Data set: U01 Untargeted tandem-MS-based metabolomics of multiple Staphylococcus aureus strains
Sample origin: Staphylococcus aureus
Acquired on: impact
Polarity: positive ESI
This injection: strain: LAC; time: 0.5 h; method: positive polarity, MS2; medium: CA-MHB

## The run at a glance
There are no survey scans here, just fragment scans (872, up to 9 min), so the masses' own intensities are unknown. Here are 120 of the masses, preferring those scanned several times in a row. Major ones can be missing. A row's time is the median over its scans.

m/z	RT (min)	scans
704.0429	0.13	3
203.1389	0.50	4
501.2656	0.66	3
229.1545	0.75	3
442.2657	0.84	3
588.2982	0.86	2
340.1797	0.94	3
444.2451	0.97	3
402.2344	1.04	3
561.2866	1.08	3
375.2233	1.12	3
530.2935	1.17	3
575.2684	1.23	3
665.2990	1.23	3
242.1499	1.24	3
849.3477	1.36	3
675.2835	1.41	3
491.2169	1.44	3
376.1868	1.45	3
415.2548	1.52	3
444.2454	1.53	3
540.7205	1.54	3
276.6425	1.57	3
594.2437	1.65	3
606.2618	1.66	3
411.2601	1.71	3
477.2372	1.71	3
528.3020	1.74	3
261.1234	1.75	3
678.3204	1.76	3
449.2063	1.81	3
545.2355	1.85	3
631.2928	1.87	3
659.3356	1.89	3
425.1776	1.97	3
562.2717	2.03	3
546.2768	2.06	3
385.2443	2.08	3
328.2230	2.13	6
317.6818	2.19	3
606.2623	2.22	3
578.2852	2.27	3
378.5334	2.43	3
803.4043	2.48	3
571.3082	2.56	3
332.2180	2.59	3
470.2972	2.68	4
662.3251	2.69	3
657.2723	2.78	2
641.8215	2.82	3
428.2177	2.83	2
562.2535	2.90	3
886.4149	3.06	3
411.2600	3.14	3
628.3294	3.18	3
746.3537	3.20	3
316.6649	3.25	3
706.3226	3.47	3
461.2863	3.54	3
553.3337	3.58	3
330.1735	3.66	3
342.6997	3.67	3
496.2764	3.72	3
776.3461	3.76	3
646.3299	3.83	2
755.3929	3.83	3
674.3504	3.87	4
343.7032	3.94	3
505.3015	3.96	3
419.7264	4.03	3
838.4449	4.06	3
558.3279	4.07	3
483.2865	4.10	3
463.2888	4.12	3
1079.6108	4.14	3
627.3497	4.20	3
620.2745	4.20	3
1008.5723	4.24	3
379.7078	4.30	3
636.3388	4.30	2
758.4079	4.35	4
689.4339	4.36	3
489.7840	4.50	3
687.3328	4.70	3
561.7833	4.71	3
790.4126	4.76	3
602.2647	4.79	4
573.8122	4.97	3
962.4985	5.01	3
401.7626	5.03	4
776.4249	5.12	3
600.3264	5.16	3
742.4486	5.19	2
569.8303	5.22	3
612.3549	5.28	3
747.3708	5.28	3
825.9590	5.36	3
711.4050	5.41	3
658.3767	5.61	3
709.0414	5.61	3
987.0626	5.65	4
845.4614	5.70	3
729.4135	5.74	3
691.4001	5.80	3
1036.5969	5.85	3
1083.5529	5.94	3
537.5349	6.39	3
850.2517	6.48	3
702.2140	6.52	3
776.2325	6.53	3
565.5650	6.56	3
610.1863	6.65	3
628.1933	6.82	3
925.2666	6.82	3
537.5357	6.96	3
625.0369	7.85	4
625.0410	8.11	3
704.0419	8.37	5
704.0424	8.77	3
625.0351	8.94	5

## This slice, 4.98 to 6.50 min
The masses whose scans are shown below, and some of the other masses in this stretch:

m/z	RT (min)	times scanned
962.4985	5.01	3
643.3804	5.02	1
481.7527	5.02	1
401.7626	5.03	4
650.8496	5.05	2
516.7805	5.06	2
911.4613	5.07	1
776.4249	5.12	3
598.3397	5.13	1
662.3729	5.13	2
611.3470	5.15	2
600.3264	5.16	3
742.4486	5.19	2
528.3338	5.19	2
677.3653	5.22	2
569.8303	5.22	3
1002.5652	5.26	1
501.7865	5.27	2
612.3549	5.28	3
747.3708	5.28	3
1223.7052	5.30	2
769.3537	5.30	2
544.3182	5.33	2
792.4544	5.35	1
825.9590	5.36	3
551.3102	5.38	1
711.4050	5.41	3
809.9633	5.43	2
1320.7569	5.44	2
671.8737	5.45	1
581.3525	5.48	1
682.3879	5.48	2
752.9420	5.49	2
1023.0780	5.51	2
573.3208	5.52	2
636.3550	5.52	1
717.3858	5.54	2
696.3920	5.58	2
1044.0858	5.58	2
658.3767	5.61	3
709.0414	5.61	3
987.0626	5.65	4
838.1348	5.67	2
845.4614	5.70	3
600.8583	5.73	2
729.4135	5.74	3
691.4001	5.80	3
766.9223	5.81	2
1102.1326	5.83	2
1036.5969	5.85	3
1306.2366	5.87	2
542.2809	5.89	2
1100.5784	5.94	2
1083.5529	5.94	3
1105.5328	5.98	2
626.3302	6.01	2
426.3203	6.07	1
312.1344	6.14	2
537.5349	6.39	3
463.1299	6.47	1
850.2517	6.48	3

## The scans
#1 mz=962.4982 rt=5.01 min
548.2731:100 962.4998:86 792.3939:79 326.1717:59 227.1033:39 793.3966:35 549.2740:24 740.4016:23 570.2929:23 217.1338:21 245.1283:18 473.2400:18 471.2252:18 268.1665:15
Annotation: Likely formula C48H67N9O12 ([M+H]+, ion C48H68N9O12+). Estimated probability 0.85. Class: Carboxylic acids and derivatives.
Ranked candidates for C48H67N9O12 [M+H]+:
  0.14 CC(NC(=O)C(N)C(C)C)C(=O)N1CCCC1C(=O)NC(Cc1ccccc1)C(=O)N1CCCC1C(=O)NC(CCC(=O)O)C(=O)NC(C(=O)NC(Cc1ccccc1)C(=O)NCC(=O)O)C(C)C (in silico)
  0.86 other
Annotated peaks:
  m/z 217.1338 C13H17N2O+
  m/z 962.4998 C48H68N9O12+ (precursor)

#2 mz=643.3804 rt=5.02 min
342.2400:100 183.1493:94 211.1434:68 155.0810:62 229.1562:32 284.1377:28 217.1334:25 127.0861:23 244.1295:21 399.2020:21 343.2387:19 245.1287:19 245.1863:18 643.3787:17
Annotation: Likely formula C33H50N6O7 ([M+H]+, ion C33H51N6O7+). Estimated probability 0.83.
Ranked candidates for C33H50N6O7 [M+H]+:
  0.09 CCC(C)C(NC(=O)C(NC(=O)C1CCCN1C(=O)C(Cc1ccccc1)NC(=O)C1CCCN1C(=O)CN)C(C)CC)C(=O)O
  0.03 CCC(C)C(NC(=O)C1CCCN1C(=O)C(Cc1ccccc1)NC(=O)C1CCCN1C(=O)CN)C(=O)NC(CC(C)C)C(=O)O
  0.88 other
Annotated peaks:
  m/z 127.0861 C6H11N2O+
  m/z 155.0810 C7H11N2O2+
  m/z 183.1493 C10H19N2O+
  m/z 211.1434 C11H19N2O2+
  m/z 217.1334 C13H17N2O+
  m/z 245.1287 C14H17N2O2+
  m/z 245.1863 C12H25N2O3+
  m/z 284.1377 C16H18N3O2+
  m/z 399.2020 C21H27N4O4+
  m/z 643.3787 C33H51N6O7+ (precursor)

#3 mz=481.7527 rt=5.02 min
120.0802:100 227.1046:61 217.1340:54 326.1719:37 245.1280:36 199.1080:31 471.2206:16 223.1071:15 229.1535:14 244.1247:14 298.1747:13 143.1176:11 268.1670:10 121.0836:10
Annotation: Fragments with one fitting formula: 120.0802 C8H10N+.

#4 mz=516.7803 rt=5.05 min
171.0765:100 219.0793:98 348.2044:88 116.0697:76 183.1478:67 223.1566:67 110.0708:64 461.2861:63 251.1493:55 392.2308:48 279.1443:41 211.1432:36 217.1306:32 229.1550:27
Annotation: Fragments with one fitting formula: 116.0697 C5H10NO2+.

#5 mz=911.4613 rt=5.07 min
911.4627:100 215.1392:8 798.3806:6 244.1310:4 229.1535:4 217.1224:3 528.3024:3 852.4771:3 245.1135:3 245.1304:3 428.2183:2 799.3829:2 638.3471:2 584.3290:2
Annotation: Likely formula C46H64N8O10 ([M+Na]+, ion C46H64N8NaO10+). Another ion of the same compound would help confirm this. Estimated probability 0.86.
Annotated peaks:
  m/z 217.1224 C14H17O2+
  m/z 911.4627 C46H64N8NaO10+ (precursor)

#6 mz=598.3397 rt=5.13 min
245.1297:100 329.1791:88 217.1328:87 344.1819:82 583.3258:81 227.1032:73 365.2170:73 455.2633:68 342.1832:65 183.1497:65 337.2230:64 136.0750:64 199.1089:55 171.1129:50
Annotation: Unknown.

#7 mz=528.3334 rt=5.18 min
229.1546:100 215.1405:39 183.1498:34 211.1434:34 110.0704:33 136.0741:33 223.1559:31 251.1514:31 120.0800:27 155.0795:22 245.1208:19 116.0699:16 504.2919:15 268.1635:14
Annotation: Fragments with one fitting formula: 120.0800 C8H10N+, 116.0699 C5H10NO2+.

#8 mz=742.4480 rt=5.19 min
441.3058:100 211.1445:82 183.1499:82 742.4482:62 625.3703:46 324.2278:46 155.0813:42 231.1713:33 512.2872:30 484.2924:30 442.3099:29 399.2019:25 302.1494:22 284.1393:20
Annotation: [M+H]+ of C38H59N7O8; a weak lead is CCC(C)C(NC(=O)C(NC(=O)C1CCCN1C(=O)C(Cc1ccccc1)NC(=O)C1CCCN1C(=O)CN)C(C)CC)C(=O)NC(C(=O)O)C(C)C or something close to it. Estimated probability 0.52. Class: Polypeptides.
Ranked candidates for C38H59N7O8 [M+H]+:
  0.42 CCC(C)C(NC(=O)C(NC(=O)C1CCCN1C(=O)C(Cc1ccccc1)NC(=O)C1CCCN1C(=O)CN)C(C)CC)C(=O)NC(C(=O)O)C(C)C
  0.12 CCC(C)C(NC(=O)C1CCCN1C(=O)C(Cc1ccccc1)NC(=O)C1CCCN1C(=O)CN)C(=O)NC(CC(C)C)C(=O)NC(C(=O)O)C(C)C
  0.46 other
Annotated peaks:
  m/z 155.0813 C7H11N2O2+
  m/z 183.1499 C10H19N2O+
  m/z 211.1445 C11H19N2O2+
  m/z 302.1494 C16H20N3O3+
  m/z 484.2924 C26H38N5O4+
  m/z 512.2872 C27H38N5O5+
  m/z 742.4482 C38H60N7O8+ (precursor)

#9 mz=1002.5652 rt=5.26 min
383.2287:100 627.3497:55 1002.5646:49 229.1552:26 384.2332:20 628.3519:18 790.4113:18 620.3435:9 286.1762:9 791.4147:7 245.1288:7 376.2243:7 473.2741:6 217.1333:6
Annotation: Likely formula C52H75N9O11 ([M+H]+, ion C52H76N9O11+). Estimated probability 0.88.
Annotated peaks:
  m/z 217.1333 C13H17N2O+
  m/z 229.1552 C11H21N2O3+
  m/z 1002.5646 C52H76N9O11+ (precursor)

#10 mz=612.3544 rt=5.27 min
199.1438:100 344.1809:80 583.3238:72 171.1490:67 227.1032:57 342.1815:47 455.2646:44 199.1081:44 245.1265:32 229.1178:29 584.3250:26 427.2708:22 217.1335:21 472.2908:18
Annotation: No confident match or formula.

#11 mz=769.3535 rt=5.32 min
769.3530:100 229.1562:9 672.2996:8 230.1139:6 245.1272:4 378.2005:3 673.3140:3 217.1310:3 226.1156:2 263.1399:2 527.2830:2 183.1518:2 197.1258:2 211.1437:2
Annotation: Likely formula C39H50N6O9 ([M+Na]+, ion C39H50N6NaO9+). Another ion of the same compound would help confirm this. Estimated probability 0.88.

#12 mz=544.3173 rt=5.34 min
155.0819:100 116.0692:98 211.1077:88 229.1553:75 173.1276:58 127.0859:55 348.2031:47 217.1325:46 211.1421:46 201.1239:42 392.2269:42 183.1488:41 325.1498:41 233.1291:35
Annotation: Fragments with one fitting formula: 116.0692 C5H10NO2+.

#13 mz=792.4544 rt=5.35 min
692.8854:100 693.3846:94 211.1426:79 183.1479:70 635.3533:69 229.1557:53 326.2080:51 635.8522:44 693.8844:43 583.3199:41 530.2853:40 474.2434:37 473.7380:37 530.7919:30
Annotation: Ion formula probably C40H63N7NaO8+. Another ion of the same compound would help confirm this. Estimated probability 0.55.
Annotated peaks:
  m/z 183.1479 C10H19N2O+
  m/z 211.1426 C11H19N2O2+

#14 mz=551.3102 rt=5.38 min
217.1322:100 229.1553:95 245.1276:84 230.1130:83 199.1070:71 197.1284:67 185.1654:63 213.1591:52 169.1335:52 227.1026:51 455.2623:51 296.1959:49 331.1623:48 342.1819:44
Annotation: No annotation.

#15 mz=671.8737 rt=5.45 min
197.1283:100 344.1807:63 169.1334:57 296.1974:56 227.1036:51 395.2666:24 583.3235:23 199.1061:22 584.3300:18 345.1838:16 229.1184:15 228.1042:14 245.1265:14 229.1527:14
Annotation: Unassigned.

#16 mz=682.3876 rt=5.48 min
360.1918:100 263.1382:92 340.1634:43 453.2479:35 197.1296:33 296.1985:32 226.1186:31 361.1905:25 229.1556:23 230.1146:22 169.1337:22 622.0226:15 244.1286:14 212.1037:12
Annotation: Fragments with one fitting formula: 169.1337 C9H17N2O+.

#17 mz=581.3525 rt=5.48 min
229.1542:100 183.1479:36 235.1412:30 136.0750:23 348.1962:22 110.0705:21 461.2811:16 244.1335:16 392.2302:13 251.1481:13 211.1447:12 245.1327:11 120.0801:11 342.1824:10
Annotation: Fragments with one fitting formula: 120.0801 C8H10N+.

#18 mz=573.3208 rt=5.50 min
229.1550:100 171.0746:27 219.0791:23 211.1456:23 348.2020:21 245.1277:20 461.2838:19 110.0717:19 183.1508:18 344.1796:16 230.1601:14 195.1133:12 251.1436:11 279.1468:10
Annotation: Ion formula probably C25H45N6O9+. The call may need more than this one scan. Estimated probability 0.67.
Annotated peaks:
  m/z 110.0717 C5H8N3+
  m/z 171.0746 C7H11N2O3+
  m/z 195.1133 C10H15N2O2+
  m/z 211.1456 C16H19+
  m/z 219.0791 C16H11O+
  m/z 229.1550 C11H21N2O3+
  m/z 245.1277 C14H17N2O2+
  m/z 279.1468 C18H19N2O+
  m/z 344.1796 C15H26N3O6+

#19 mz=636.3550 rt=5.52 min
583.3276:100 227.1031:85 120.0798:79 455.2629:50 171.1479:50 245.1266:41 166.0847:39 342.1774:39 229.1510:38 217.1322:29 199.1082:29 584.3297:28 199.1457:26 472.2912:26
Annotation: No annotation.

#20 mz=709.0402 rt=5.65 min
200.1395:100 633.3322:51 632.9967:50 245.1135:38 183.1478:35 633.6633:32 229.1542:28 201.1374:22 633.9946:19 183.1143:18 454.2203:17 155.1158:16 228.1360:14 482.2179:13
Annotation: Unknown.

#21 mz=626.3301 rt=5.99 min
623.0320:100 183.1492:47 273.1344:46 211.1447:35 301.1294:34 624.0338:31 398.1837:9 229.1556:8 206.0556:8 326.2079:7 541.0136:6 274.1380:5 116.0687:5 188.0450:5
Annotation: Likely formula C31H43N7O7 ([M+H]+, ion C31H44N7O7+). Estimated probability 0.94.
Annotated peaks:
  m/z 183.1492 C10H19N2O+
  m/z 188.0450 C9H6N3O2+
  m/z 206.0556 C9H8N3O3+
  m/z 211.1447 C11H19N2O2+
  m/z 273.1344 C14H17N4O2+
  m/z 398.1837 C20H24N5O4+

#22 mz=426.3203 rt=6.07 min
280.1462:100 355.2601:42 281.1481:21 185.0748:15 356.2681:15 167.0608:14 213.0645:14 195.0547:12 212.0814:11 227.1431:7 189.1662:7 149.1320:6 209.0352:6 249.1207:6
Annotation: Ion formula probably C24H44NO5+. Some main peaks are unassigned, so the spectrum may be mixed.

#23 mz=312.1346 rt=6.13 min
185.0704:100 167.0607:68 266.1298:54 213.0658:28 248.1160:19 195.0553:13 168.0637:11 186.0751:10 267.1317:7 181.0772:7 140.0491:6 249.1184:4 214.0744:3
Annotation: [M+H]+ of C17H17N3O3; best candidate, uncertain: CC(C)C(NC(=O)c1cc2c(cn1)[nH]c1ccccc12)C(=O)O. Estimated probability 0.58.
Ranked candidates for C17H17N3O3 [M+H]+:
  0.58 CC(C)C(NC(=O)c1cc2c(cn1)[nH]c1ccccc12)C(=O)O
  0.05 CC(C)C(NC(=O)c1nccc2c1[nH]c1ccccc12)C(=O)O (in silico)
  0.37 other
Annotated peaks:
  m/z 140.0491 C10H6N+ (C7H12N2O3 lost)
  m/z 167.0607 C11H7N2+ (C6H11NO3 lost)
  m/z 185.0704 C11H9N2O+ (C6H9NO2 lost)
  m/z 195.0553 C12H7N2O+ (C5H11NO2 lost)
  m/z 213.0658 C12H9N2O2+ (C5H9NO lost)
  m/z 248.1160 C16H14N3+ (CH2O2 + H2O lost)
  m/z 266.1298 C16H16N3O+ (CH2O2 lost)

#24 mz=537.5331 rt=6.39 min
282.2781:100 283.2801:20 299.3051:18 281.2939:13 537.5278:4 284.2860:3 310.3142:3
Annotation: [M+H]+ of C34H68N2O2; a weak lead is N-[2-(hexadecanoylamino)ethyl]hexadecanamide, CCCCCCCCCCCCCCCC(=O)NCCNC(=O)CCCCCCCCCCCCCCC or something close to it. Estimated probability 0.66.
Annotated peaks:
  m/z 281.2939 C18H37N2+
  m/z 282.2781 C18H36NO+
  m/z 299.3051 C18H39N2O+
  m/z 537.5278 C34H69N2O2+ (precursor)

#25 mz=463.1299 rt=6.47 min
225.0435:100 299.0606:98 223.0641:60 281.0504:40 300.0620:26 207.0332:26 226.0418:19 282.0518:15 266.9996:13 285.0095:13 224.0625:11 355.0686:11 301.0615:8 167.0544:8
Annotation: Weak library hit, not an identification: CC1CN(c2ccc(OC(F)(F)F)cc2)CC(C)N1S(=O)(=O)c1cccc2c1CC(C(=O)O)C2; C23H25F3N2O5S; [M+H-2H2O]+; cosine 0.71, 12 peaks.

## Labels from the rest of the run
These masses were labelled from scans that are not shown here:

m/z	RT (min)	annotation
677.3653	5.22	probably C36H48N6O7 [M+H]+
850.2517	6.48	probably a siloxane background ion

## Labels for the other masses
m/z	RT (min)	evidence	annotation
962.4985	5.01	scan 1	probably C48H67N9O12 [M+H]+
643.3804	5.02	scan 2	probably C33H50N6O7 [M+H]+
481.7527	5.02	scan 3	unknown
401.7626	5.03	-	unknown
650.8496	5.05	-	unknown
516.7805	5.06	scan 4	unknown
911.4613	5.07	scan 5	probably C46H64N8O10 [M+Na]+
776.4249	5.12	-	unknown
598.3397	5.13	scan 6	unknown
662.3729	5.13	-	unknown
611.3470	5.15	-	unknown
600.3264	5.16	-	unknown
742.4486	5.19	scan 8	tentatively CCC(C)C(NC(=O)C(NC(=O)C1CCCN1C(=O)C(Cc1ccccc1)NC(=O)C1CCCN1C(=O)CN)C(C)CC)C(=O)NC(C(=O)O)C(C)C or an isomer, C38H59N7O8 [M+H]+
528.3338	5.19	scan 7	unknown
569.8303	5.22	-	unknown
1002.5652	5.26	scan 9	probably C52H75N9O11 [M+H]+
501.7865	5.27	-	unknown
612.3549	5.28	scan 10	unknown
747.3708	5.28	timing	probably [M+H]+ of the molecule that gives 769.3537 (C39H50N6O9)
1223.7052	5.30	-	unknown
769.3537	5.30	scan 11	probably C39H50N6O9 [M+Na]+
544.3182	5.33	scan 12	unknown
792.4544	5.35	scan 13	tentatively C40H63N7NaO8+
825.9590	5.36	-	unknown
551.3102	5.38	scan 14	unknown
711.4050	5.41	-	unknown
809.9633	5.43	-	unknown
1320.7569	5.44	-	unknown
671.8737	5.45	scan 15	unknown
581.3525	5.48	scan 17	unknown
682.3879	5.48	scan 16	unknown
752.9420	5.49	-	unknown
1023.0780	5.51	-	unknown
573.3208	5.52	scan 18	tentatively C25H45N6O9+
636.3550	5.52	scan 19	unknown
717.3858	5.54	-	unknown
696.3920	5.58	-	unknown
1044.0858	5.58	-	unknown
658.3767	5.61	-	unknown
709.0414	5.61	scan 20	unknown
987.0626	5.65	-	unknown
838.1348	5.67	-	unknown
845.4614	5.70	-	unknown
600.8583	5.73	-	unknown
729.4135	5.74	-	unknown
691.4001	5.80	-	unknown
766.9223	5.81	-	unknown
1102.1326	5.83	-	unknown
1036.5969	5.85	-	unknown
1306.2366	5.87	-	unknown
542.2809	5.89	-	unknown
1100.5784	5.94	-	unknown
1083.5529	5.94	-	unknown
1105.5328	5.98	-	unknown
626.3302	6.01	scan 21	probably C31H43N7O7 [M+H]+
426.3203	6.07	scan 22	tentatively C24H44NO5+ (the spectrum may be mixed)
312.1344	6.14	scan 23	tentatively CC(C)C(NC(=O)c1cc2c(cn1)[nH]c1ccccc12)C(=O)O, C17H17N3O3 [M+H]+
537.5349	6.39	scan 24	tentatively N-[2-(hexadecanoylamino)ethyl]hexadecanamide or an isomer, C34H68N2O2 [M+H]+, usually a lab contaminant
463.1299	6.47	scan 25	unknown

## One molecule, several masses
- At 5.30 min, 2 masses probably come from one molecule, C39H50N6O9: 769.3537 [M+Na]+ and 747.3708 [M+H]+.